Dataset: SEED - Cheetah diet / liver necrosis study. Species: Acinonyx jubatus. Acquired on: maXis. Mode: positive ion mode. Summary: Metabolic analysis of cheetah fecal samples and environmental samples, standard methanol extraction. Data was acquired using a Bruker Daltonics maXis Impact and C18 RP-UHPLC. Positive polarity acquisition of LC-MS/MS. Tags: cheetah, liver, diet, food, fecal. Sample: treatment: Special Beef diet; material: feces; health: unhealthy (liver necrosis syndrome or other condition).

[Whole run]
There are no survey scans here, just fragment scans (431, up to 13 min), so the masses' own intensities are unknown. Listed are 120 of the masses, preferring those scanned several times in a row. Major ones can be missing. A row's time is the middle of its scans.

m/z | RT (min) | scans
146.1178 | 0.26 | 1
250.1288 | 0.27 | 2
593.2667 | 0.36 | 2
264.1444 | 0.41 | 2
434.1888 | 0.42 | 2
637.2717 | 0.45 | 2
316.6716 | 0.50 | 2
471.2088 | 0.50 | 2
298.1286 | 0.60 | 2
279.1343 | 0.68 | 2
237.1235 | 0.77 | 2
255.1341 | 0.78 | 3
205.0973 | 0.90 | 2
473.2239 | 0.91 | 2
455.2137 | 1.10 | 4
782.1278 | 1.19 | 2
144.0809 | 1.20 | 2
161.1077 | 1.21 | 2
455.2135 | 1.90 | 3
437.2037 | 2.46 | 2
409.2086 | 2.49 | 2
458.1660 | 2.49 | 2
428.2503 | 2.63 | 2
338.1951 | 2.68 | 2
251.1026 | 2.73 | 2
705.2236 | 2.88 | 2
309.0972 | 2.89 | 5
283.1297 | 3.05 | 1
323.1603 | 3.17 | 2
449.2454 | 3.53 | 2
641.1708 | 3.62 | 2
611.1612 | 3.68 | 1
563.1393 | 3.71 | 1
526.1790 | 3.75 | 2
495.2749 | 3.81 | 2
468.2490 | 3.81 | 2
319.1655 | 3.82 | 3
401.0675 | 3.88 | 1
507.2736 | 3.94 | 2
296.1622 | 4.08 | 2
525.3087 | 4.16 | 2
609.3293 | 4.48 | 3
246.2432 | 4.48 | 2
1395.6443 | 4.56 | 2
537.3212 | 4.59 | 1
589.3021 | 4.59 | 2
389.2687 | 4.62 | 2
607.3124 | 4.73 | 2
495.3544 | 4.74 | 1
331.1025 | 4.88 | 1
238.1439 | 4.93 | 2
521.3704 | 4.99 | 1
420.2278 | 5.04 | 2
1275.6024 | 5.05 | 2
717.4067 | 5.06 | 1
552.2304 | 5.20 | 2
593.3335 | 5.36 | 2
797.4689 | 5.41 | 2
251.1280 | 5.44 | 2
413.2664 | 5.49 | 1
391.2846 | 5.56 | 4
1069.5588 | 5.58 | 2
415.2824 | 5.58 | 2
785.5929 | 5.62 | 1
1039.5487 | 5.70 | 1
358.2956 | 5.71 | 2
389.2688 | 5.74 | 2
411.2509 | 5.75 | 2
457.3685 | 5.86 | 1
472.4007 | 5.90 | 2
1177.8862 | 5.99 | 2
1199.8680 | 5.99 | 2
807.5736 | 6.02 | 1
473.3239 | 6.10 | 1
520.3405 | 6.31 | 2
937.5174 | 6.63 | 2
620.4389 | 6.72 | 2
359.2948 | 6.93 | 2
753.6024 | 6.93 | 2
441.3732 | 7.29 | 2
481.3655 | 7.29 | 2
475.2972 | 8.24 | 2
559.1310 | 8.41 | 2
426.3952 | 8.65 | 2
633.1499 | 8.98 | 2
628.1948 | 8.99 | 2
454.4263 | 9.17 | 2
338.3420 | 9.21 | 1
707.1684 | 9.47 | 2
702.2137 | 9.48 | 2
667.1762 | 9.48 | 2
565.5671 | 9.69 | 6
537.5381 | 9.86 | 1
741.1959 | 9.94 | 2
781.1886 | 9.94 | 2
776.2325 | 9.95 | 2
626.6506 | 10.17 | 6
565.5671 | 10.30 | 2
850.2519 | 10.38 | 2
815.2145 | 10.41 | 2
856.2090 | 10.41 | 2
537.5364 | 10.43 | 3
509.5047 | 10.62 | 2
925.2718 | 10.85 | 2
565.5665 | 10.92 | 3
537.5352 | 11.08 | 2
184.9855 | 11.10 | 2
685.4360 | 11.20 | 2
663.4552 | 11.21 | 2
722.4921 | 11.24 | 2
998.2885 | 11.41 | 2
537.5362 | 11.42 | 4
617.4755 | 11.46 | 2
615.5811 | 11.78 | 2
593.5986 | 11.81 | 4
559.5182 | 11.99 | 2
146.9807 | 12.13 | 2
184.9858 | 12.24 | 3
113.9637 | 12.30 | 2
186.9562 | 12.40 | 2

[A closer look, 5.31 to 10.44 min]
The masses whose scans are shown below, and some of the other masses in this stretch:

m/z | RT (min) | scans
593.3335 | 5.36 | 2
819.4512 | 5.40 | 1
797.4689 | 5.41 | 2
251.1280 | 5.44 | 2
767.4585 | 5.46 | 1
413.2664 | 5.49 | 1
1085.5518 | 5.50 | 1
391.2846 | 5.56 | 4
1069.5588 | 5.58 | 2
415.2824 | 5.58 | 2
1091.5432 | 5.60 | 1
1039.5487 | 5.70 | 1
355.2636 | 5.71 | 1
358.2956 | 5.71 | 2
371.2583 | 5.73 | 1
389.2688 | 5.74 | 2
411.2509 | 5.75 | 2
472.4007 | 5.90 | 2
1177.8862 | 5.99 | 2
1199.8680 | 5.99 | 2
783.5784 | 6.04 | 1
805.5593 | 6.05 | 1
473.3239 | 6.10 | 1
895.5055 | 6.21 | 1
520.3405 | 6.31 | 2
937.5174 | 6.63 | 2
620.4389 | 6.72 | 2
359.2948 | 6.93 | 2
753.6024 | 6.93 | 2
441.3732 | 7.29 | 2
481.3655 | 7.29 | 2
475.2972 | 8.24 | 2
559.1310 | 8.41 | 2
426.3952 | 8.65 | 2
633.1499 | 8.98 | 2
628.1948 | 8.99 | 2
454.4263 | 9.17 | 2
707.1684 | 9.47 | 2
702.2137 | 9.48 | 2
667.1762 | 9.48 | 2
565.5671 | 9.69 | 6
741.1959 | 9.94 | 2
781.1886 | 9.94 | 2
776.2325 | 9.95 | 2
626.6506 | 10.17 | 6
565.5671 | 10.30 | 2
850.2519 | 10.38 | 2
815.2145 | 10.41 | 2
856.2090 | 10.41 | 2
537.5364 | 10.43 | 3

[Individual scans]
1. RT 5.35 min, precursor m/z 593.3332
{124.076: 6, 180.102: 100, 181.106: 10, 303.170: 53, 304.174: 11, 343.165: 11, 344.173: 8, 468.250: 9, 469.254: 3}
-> Tentatively Urobilinogen, CCC1=C(C)C(Cc2[nH]c(Cc3[nH]c(CC4NC(=O)C(C)=C4CC)c(C)c3CCC(=O)O)c(CCC(=O)O)c2C)NC1=O (C33H44N4O6, [M+H]+). (p = 0.65). Likely class: Tetrapyrroles and derivatives.
Fragment ions: m/z 468.250 C26H34N3O5+; m/z 343.165 C19H23N2O4+; m/z 303.170 C17H23N2O3+; m/z 180.102 C10H14NO2+; m/z 124.076 C7H10NO+
Possible structures for C33H44N4O6 [M+H]+ (probability): Urobilinogen, CCC1=C(C)C(Cc2[nH]c(Cc3[nH]c(CC4NC(=O)C(C)=C4CC)c(C)c3CCC(=O)O)c(CCC(=O)O)c2C)NC1=O 0.65; CCC1=C(C)C(Cc2[nH]c(Cc3[nH]c(CC4NC(=O)C(CC)=C4C)c(C)c3CCC(=O)O)c(CCC(=O)O)c2C)NC1=O 0.06; not listed 0.29

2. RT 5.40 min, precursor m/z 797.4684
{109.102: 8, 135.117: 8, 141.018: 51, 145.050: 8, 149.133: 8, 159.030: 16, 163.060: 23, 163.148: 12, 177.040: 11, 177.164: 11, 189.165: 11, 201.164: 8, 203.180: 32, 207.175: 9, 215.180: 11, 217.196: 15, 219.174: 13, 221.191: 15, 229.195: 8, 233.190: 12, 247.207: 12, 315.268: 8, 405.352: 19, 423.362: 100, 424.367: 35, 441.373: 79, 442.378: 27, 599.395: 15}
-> Tentatively Soyasaponin III, CC1(C)CC(O)C2(C)CCC3(C)C(=CCC4C5(C)CCC(OC6OC(C(=O)O)C(O)C(O)C6OC6OC(CO)C(O)C(O)C6O)C(C)(CO)C5CCC43C)C2C1 or a related isomer (C42H68O14, [M+H]+). (p = 0.69). Likely class: Prenol lipids.
Fragment ions: m/z 599.395 C36H55O7+; m/z 441.373 C30H49O2+; m/z 423.362 C30H47O+; m/z 405.352 C30H45+; m/z 315.268 C22H35O+; m/z 247.207 C17H27O+; m/z 233.190 C16H25O+; m/z 229.195 C17H25+; m/z 221.191 C15H25O+; m/z 219.174 C15H23O+; m/z 217.196 C16H25+; m/z 215.180 C16H23+; m/z 207.175 C14H23O+; m/z 203.180 C15H23+; m/z 201.164 C15H21+; m/z 189.165 C14H21+; m/z 177.164 C13H21+; m/z 177.040 C6H9O6+; m/z 163.148 C12H19+; m/z 163.060 C6H11O5+; m/z 159.030 C6H7O5+; m/z 149.133 C11H17+; m/z 145.050 C6H9O4+; m/z 141.018 C6H5O4+; m/z 135.117 C10H15+; m/z 109.102 C8H13+

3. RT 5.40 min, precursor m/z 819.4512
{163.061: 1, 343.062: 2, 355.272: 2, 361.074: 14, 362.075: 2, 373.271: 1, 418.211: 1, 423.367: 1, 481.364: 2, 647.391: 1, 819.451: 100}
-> Appears at about the same time as scan 2, and together they fit one molecule, C42H68O14, as [M+H]+ there and [M+Na]+ here. Tentatively Soyasaponin III, CC1(C)CC(O)C2(C)CCC3(C)C(=CCC4C5(C)CCC(OC6OC(C(=O)O)C(O)C(O)C6OC6OC(CO)C(O)C(O)C6O)C(C)(CO)C5CCC43C)C2C1 or a related isomer (C42H68O14, [M+Na]+). (p = 0.58). Likely class: Prenol lipids.
Fragment ions: m/z 819.451 C42H68NaO14+ (precursor); m/z 481.364 C30H50NaO3+; m/z 373.271 C22H38NaO3+; m/z 361.074 C12H18NaO11+; m/z 163.061 C6H11O5+

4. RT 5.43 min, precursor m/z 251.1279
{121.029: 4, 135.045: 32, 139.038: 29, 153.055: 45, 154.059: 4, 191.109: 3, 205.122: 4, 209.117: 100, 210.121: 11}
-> Ion C14H19O4+, likely [M+H]+ of C14H18O4; structure open. (p = 0.79).
Fragment ions: m/z 209.117 C12H17O3+; m/z 153.055 C8H9O3+; m/z 139.038 C7H7O3+; m/z 135.045 C8H7O2+

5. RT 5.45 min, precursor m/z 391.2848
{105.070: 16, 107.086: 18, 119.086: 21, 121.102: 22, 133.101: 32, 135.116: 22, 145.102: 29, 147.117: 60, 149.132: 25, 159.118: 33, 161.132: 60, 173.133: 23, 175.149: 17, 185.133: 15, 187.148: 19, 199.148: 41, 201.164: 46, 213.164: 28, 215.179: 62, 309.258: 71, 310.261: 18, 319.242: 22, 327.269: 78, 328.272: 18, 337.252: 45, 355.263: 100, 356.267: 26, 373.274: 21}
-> [M+H]+, C24H38O4, CC(CCC(=O)O)C1CCC2C3CCC4CC(O)CCC4(C)C3CC(=O)C12C, 12-Ketolithocholic acid [level 2]. Belongs to Lipids and lipid-like molecules > Steroids and steroid derivatives.
Fragment ions: m/z 373.274 C24H37O3+; m/z 355.263 C24H35O2+; m/z 337.252 C24H33O+; m/z 327.269 C23H35O+; m/z 319.242 C24H31+; m/z 309.258 C23H33+; m/z 215.179 C16H23+; m/z 213.164 C16H21+; m/z 201.164 C15H21+; m/z 199.148 C15H19+; m/z 187.148 C14H19+; m/z 185.133 C14H17+; m/z 175.149 C13H19+; m/z 173.133 C13H17+; m/z 161.132 C12H17+; m/z 159.118 C12H15+; m/z 149.132 C11H17+; m/z 147.117 C11H15+; m/z 145.102 C11H13+; m/z 135.116 C10H15+; m/z 133.101 C10H13+; m/z 121.102 C9H13+; m/z 119.086 C9H11+; m/z 107.086 C8H11+; m/z 105.070 C8H9+

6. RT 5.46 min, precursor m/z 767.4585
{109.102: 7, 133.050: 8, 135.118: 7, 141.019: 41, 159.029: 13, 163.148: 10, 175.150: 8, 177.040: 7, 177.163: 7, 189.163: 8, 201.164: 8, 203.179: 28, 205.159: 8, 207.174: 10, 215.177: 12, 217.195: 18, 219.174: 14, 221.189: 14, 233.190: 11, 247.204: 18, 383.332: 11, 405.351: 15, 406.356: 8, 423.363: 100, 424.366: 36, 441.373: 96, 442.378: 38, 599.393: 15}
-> Likely Soyasaponin IV, CC1(C)CC(O)C2(C)CCC3(C)C(=CCC4C5(C)CCC(OC6OC(C(=O)O)C(O)C(O)C6OC6OCC(O)C(O)C6O)C(C)(CO)C5CCC43C)C2C1 or a close isomer (C41H66O13, [M+H]+). (p = 0.85).
Fragment ions: m/z 599.393 C36H55O7+; m/z 441.373 C30H49O2+; m/z 423.363 C30H47O+; m/z 405.351 C30H45+; m/z 383.332 C27H43O+; m/z 233.190 C16H25O+; m/z 221.189 C15H25O+; m/z 219.174 C15H23O+; m/z 217.195 C16H25+; m/z 207.174 C14H23O+; m/z 205.159 C14H21O+; m/z 203.179 C15H23+; m/z 201.164 C15H21+; m/z 189.163 C14H21+; m/z 177.163 C13H21+; m/z 177.040 C6H9O6+; m/z 163.148 C12H19+; m/z 159.029 C6H7O5+; m/z 141.019 C6H5O4+; m/z 133.050 C5H9O4+; m/z 109.102 C8H13+
Possible structures for C41H66O13 [M+H]+ (probability): Soyasaponin IV, CC1(C)CC(O)C2(C)CCC3(C)C(=CCC4C5(C)CCC(OC6OC(C(=O)O)C(O)C(O)C6OC6OCC(O)C(O)C6O)C(C)(CO)C5CCC43C)C2C1 0.31; CC1(C)CC(O)C2(C)CCC3(C)C(=CCC4C5(C)CCC(OC6OC(C(=O)O)C(O)C(O)C6OC6OC(CO)C(O)C6O)C(C)(CO)C5CCC43C)C2C1 0.05; not listed 0.64

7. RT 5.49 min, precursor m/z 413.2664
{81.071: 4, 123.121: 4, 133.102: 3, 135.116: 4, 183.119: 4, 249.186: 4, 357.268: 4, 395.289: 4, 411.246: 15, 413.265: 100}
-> Comes out with scan 5, and the two masses fit one molecule, C24H38O4, as [M+H]+ there and [M+Na]+ here. That would make the ion C24H38NaO4+.

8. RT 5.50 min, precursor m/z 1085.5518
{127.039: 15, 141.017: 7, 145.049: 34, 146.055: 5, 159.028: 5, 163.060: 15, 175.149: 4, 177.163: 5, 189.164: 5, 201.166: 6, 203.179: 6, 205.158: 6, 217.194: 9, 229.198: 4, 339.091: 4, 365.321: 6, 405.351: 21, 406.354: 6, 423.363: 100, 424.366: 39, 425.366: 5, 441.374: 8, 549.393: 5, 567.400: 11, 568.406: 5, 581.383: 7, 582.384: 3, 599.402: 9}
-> Tentatively CC1=C(O)C(=O)CC(OC2CC(C)(C)CC3C4=CCC5C6(C)CCC(OC7OC(C(=O)O)C(O)C(O)C7OC7OC(CO)C(O)C(O)C7OC7OC(CO)C(O)C(O)C7O)C(C)(CO)C6CCC5(C)C4(C)CCC23C)O1 or a related isomer (C54H84O22, [M+H]+). (p = 0.70). Likely class: Prenol lipids.
Fragment ions: m/z 599.402 C29H59O12+; m/z 441.374 C30H49O2+; m/z 423.363 C30H47O+; m/z 405.351 C30H45+; m/z 365.321 C27H41+; m/z 203.179 C15H23+; m/z 189.164 C14H21+; m/z 177.163 C13H21+; m/z 175.149 C13H19+; m/z 163.060 C6H11O5+; m/z 145.049 C6H9O4+; m/z 127.039 C6H7O3+

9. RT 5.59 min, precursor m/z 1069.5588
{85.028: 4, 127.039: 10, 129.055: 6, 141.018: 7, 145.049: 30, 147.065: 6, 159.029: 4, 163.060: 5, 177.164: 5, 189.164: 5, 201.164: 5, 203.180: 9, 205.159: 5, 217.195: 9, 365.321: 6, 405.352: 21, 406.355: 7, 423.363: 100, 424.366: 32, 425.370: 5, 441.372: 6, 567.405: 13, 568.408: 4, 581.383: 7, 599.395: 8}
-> Likely Soyasaponin bg, CC1=C(O)C(=O)CC(OC2CC(C)(C)CC3C4=CCC5C6(C)CCC(OC7OC(C(=O)O)C(O)C(O)C7OC7OC(CO)C(O)C(O)C7OC7OC(C)C(O)C(O)C7O)C(C)(CO)C6CCC5(C)C4(C)CCC23C)O1 or a close isomer (C54H84O21, [M+H]+). (p = 0.72).
Fragment ions: m/z 599.395 C36H55O7+; m/z 441.372 C30H49O2+; m/z 423.363 C30H47O+; m/z 405.352 C30H45+; m/z 365.321 C27H41+; m/z 217.195 C16H25+; m/z 205.159 C14H21O+; m/z 203.180 C15H23+; m/z 201.164 C15H21+; m/z 189.164 C14H21+; m/z 177.164 C13H21+; m/z 163.060 C6H11O5+; m/z 147.065 C6H11O4+; m/z 145.049 C6H9O4+; m/z 141.018 C6H5O4+; m/z 129.055 C6H9O3+; m/z 127.039 C6H7O3+

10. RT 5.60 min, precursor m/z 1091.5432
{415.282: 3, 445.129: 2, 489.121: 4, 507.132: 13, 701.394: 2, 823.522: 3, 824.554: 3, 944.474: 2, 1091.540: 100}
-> Appears at about the same time as scan 9, and together they fit one molecule, C54H84O21, as [M+H]+ there and [M+Na]+ here. Likely Soyasaponin bg, CC1=C(O)C(=O)CC(OC2CC(C)(C)CC3C4=CCC5C6(C)CCC(OC7OC(C(=O)O)C(O)C(O)C7OC7OC(CO)C(O)C(O)C7OC7OC(C)C(O)C(O)C7O)C(C)(CO)C6CCC5(C)C4(C)CCC23C)O1 or a close isomer (C54H84O21, [M+Na]+). (p = 0.72).
Fragment ions: m/z 1091.540 C54H84NaO21+ (precursor); m/z 944.474 C48H73NaO17+•; m/z 507.132 C18H28NaO15+; m/z 445.129 C26H21O7+; m/z 415.282 C24H40NaO4+

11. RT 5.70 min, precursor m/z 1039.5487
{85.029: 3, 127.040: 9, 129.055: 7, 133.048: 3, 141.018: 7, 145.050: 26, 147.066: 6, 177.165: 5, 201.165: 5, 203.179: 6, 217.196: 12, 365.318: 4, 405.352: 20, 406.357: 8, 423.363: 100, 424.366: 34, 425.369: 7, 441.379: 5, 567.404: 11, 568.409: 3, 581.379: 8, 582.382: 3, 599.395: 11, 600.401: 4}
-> Likely 3-Rha(1-2)Ara(1-2)GluA-22-DDMP Soyasaponenol B (NMR), CC1=C(O)C(=O)CC(OC2CC(C)(C)CC3C4=CCC5C6(C)CCC(OC7OC(C(=O)O)C(O)C(O)C7OC7OCC(O)C(O)C7OC7OC(C)C(O)C(O)C7O)C(C)(CO)C6CCC5(C)C4(C)CCC23C)O1 or a close isomer (C53H82O20, [M+H]+). (p = 0.79). Likely class: Organooxygen compounds.
Fragment ions: m/z 599.395 C36H55O7+; m/z 423.363 C30H47O+; m/z 405.352 C30H45+; m/z 217.196 C16H25+; m/z 203.179 C15H23+; m/z 201.165 C15H21+; m/z 177.165 C13H21+; m/z 147.066 C6H11O4+; m/z 145.050 C6H9O4+; m/z 141.018 C6H5O4+; m/z 129.055 C6H9O3+

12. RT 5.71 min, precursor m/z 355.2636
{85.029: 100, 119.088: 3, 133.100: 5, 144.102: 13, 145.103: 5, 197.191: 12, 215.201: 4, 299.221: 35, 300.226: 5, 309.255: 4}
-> Ion formula probably C24H35O2+. May be an in-source fragment. (p = 0.64).
Fragment ions: m/z 215.201 C13H27O2+; m/z 197.191 C13H25O+; m/z 85.029 C4H5O2+

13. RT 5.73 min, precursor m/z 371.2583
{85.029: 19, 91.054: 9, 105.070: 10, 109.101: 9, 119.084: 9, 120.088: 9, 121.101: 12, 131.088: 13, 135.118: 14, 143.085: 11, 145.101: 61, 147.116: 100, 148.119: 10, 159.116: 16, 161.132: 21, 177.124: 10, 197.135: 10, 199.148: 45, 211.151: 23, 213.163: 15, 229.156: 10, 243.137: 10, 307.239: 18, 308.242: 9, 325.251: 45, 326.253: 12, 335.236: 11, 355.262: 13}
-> Ion formula C24H35O3+; adduct and structure open. A better scan would help confirm this.

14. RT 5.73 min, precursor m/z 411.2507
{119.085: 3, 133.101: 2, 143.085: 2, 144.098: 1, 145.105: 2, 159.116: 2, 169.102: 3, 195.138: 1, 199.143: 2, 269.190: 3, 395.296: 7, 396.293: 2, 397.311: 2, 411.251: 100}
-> Ion formula probably C24H36NaO4+.

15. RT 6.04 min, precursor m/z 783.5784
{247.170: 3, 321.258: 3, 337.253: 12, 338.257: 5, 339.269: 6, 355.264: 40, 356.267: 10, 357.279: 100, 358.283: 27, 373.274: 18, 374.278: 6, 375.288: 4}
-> Tentatively CC(CCC(=O)O)C1CCC2C3C(O)CC4CC(OC(=O)CCC(C)C5CCC6C7C(O)CC8CC(O)CCC8(C)C7CC(O)C56C)CCC4(C)C3CCC12C or a related isomer (C48H78O8, [M+H]+). (p = 0.52).
Fragment ions: m/z 373.274 C24H37O3+; m/z 357.279 C24H37O2+; m/z 355.264 C24H35O2+; m/z 339.269 C24H35O+; m/z 337.253 C24H33O+
Possible structures for C48H78O8 [M+H]+ (probability): CC(CCC(=O)O)C1CCC2C3C(O)CC4CC(OC(=O)CCC(C)C5CCC6C7C(O)CC8CC(O)CCC8(C)C7CC(O)C56C)CCC4(C)C3CCC12C 0.38; CC(CCC(=O)OC1CCC2(C)C(C1)CC(O)C1C2CC(O)C2(C)C(C(C)CCC(=O)O)CCC12)C1CCC2C3CCC4CC(O)CCC4(C)C3CC(O)C12C 0.10; CC(CCC(=O)OC1CCC2(C)C(C1)CC(O)C1C2CC(O)C2(C)C(C(C)CCC(=O)O)CCC12)C1CCC2C3C(O)CC4CC(O)CCC4(C)C3CCC12C 0.07; not listed 0.45

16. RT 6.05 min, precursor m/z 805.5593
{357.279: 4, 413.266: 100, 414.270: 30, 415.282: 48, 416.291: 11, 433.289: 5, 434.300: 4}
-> Elutes with scan 15, and the two masses fit one molecule, C48H78O8, as [M+H]+ there and [M+Na]+ here. Tentatively CC(CCC(=O)O)C1CCC2C3C(O)CC4CC(OC(=O)CCC(C)C5CCC6C7C(O)CC8CC(O)CCC8(C)C7CC(O)C56C)CCC4(C)C3CCC12C or a related isomer (C48H78O8, [M+Na]+). Another ion of the same compound would help confirm this. (p = 0.51).
Fragment ions: m/z 416.291 C24H41NaO4+•; m/z 415.282 C24H40NaO4+; m/z 413.266 C24H38NaO4+

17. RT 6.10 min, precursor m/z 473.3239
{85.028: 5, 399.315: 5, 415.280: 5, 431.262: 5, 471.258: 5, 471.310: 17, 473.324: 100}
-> Ion formula probably C27H46NaO5+. A better scan would help confirm this.

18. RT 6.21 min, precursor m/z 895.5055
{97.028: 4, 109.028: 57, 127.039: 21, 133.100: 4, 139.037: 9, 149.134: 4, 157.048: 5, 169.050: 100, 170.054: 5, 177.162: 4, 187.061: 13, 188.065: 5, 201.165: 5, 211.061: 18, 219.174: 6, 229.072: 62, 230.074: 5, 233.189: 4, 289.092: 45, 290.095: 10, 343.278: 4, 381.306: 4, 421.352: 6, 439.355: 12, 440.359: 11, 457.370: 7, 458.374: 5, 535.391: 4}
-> Ion C47H75O16+, likely [M+H]+ of C47H74O16; structure open. (p = 0.79). Likely class: Prenol lipids.
Fragment ions: m/z 457.370 C30H49O3+; m/z 421.352 C23H49O6+; m/z 289.092 C12H17O8+; m/z 219.174 C15H23O+; m/z 211.061 C10H11O5+; m/z 187.061 C8H11O5+; m/z 169.050 C8H9O4+; m/z 149.134 C11H17+; m/z 127.039 C6H7O3+; m/z 109.028 C6H5O2+

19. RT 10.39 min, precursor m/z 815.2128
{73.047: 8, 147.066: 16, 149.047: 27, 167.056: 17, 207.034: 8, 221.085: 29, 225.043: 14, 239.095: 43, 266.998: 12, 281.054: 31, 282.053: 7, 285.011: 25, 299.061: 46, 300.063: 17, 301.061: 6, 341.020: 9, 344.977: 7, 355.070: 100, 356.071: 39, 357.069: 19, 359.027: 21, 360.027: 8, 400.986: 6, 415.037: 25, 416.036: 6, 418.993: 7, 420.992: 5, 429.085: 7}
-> Small ions: 167.056 C6H7N4O2+, 147.066 C6H11O4+. No formula scored well. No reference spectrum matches.

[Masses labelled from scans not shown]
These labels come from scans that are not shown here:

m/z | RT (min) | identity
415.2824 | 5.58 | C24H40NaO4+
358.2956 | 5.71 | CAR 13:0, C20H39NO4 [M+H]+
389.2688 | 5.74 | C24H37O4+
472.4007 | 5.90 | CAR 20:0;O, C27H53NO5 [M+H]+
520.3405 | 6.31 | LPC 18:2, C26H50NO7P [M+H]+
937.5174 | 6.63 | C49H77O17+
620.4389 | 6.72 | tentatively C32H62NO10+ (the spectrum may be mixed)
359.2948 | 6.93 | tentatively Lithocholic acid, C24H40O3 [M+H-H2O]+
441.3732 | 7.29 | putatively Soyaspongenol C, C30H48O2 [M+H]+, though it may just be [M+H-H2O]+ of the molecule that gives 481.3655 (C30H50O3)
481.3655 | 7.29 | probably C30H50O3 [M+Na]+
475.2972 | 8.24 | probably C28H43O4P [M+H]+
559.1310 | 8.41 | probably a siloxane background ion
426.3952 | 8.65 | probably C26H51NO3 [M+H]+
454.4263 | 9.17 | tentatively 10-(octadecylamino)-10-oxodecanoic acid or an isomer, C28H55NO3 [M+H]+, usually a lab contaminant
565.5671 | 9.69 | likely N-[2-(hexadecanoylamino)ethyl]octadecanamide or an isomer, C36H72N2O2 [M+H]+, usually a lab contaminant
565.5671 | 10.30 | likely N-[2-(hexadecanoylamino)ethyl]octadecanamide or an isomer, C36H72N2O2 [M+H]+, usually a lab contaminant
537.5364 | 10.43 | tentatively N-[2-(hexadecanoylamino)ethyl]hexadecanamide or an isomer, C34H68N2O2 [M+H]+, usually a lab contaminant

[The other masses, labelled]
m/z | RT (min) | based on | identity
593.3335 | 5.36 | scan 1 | tentatively Urobilinogen, C33H44N4O6 [M+H]+
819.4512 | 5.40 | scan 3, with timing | probably [M+Na]+ of the molecule that gives 797.4689 (tentatively Soyasaponin III or an isomer)
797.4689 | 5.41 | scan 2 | tentatively Soyasaponin III or an isomer, C42H68O14 [M+H]+
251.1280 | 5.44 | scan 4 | probably C14H18O4 [M+H]+
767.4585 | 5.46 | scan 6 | likely Soyasaponin IV or an isomer, C41H66O13 [M+H]+
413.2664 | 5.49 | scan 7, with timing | probably [M+Na]+ of the molecule that gives 391.2846 (putatively 12-Ketolithocholic acid)
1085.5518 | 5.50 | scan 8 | tentatively CC1=C(O)C(=O)CC(OC2CC(C)(C)CC3C4=CCC5C6(C)CCC(OC7OC(C(=O)O)C(O)C(O)C7OC7OC(CO)C(O)C(O)C7OC7OC(CO)C(O)C(O)C7O)C(C)(CO)C6CCC5(C)C4(C)CCC23C)O1 or an isomer, C54H84O22 [M+H]+
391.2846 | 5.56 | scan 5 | putatively 12-Ketolithocholic acid, C24H38O4 [M+H]+
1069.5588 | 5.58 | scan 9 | likely Soyasaponin bg or an isomer, C54H84O21 [M+H]+
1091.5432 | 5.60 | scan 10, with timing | probably [M+Na]+ of the molecule that gives 1069.5588 (likely Soyasaponin bg or an isomer)
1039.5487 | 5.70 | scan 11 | likely 3-Rha(1-2)Ara(1-2)GluA-22-DDMP Soyasaponenol B (NMR) or an isomer, C53H82O20 [M+H]+
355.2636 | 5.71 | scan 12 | tentatively C24H35O2+
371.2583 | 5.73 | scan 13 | probably C24H35O3+
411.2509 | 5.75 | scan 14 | tentatively C24H36NaO4+
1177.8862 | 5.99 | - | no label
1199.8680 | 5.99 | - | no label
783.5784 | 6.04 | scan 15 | tentatively CC(CCC(=O)O)C1CCC2C3C(O)CC4CC(OC(=O)CCC(C)C5CCC6C7C(O)CC8CC(O)CCC8(C)C7CC(O)C56C)CCC4(C)C3CCC12C or an isomer, C48H78O8 [M+H]+
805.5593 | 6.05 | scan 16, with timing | probably [M+Na]+ of the molecule that gives 783.5784 (C48H78O8)
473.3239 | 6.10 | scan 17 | tentatively C27H46NaO5+
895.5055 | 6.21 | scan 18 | probably C47H74O16 [M+H]+
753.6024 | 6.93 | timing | probably [2M+H]+ of the molecule that gives 359.2948 (tentatively Lithocholic acid)
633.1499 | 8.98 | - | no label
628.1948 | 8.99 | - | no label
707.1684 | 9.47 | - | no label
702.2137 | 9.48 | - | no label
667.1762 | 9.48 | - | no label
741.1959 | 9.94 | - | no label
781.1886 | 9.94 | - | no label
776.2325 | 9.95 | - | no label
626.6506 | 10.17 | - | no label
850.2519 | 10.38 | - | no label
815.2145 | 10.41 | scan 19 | no label
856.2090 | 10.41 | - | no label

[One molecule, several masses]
- At 5.41 min, 2 masses probably come from one molecule, tentatively Soyasaponin III or an isomer (C42H68O14): 797.4689 [M+H]+ and 819.4512 [M+Na]+.
- At 5.56 min, 2 masses probably come from one molecule, putatively 12-Ketolithocholic acid (C24H38O4): 391.2846 [M+H]+ and 413.2664 [M+Na]+.
- At 5.58 min, 2 masses probably come from one molecule, likely Soyasaponin bg or an isomer (C54H84O21): 1069.5588 [M+H]+ and 1091.5432 [M+Na]+.
- At 6.04 min, 2 masses probably come from one molecule, tentatively CC(CCC(=O)O)C1CCC2C3C(O)CC4CC(OC(=O)CCC(C)C5CCC6C7C(O)CC8CC(O)CCC8(C)C7CC(O)C56C)CCC4(C)C3CCC12C or an isomer (C48H78O8): 783.5784 [M+H]+ and 805.5593 [M+Na]+.
- At 6.93 min, 2 masses probably come from one molecule, tentatively Lithocholic acid (C24H40O3): 359.2948 [M+H-H2O]+ and 753.6024 [2M+H]+.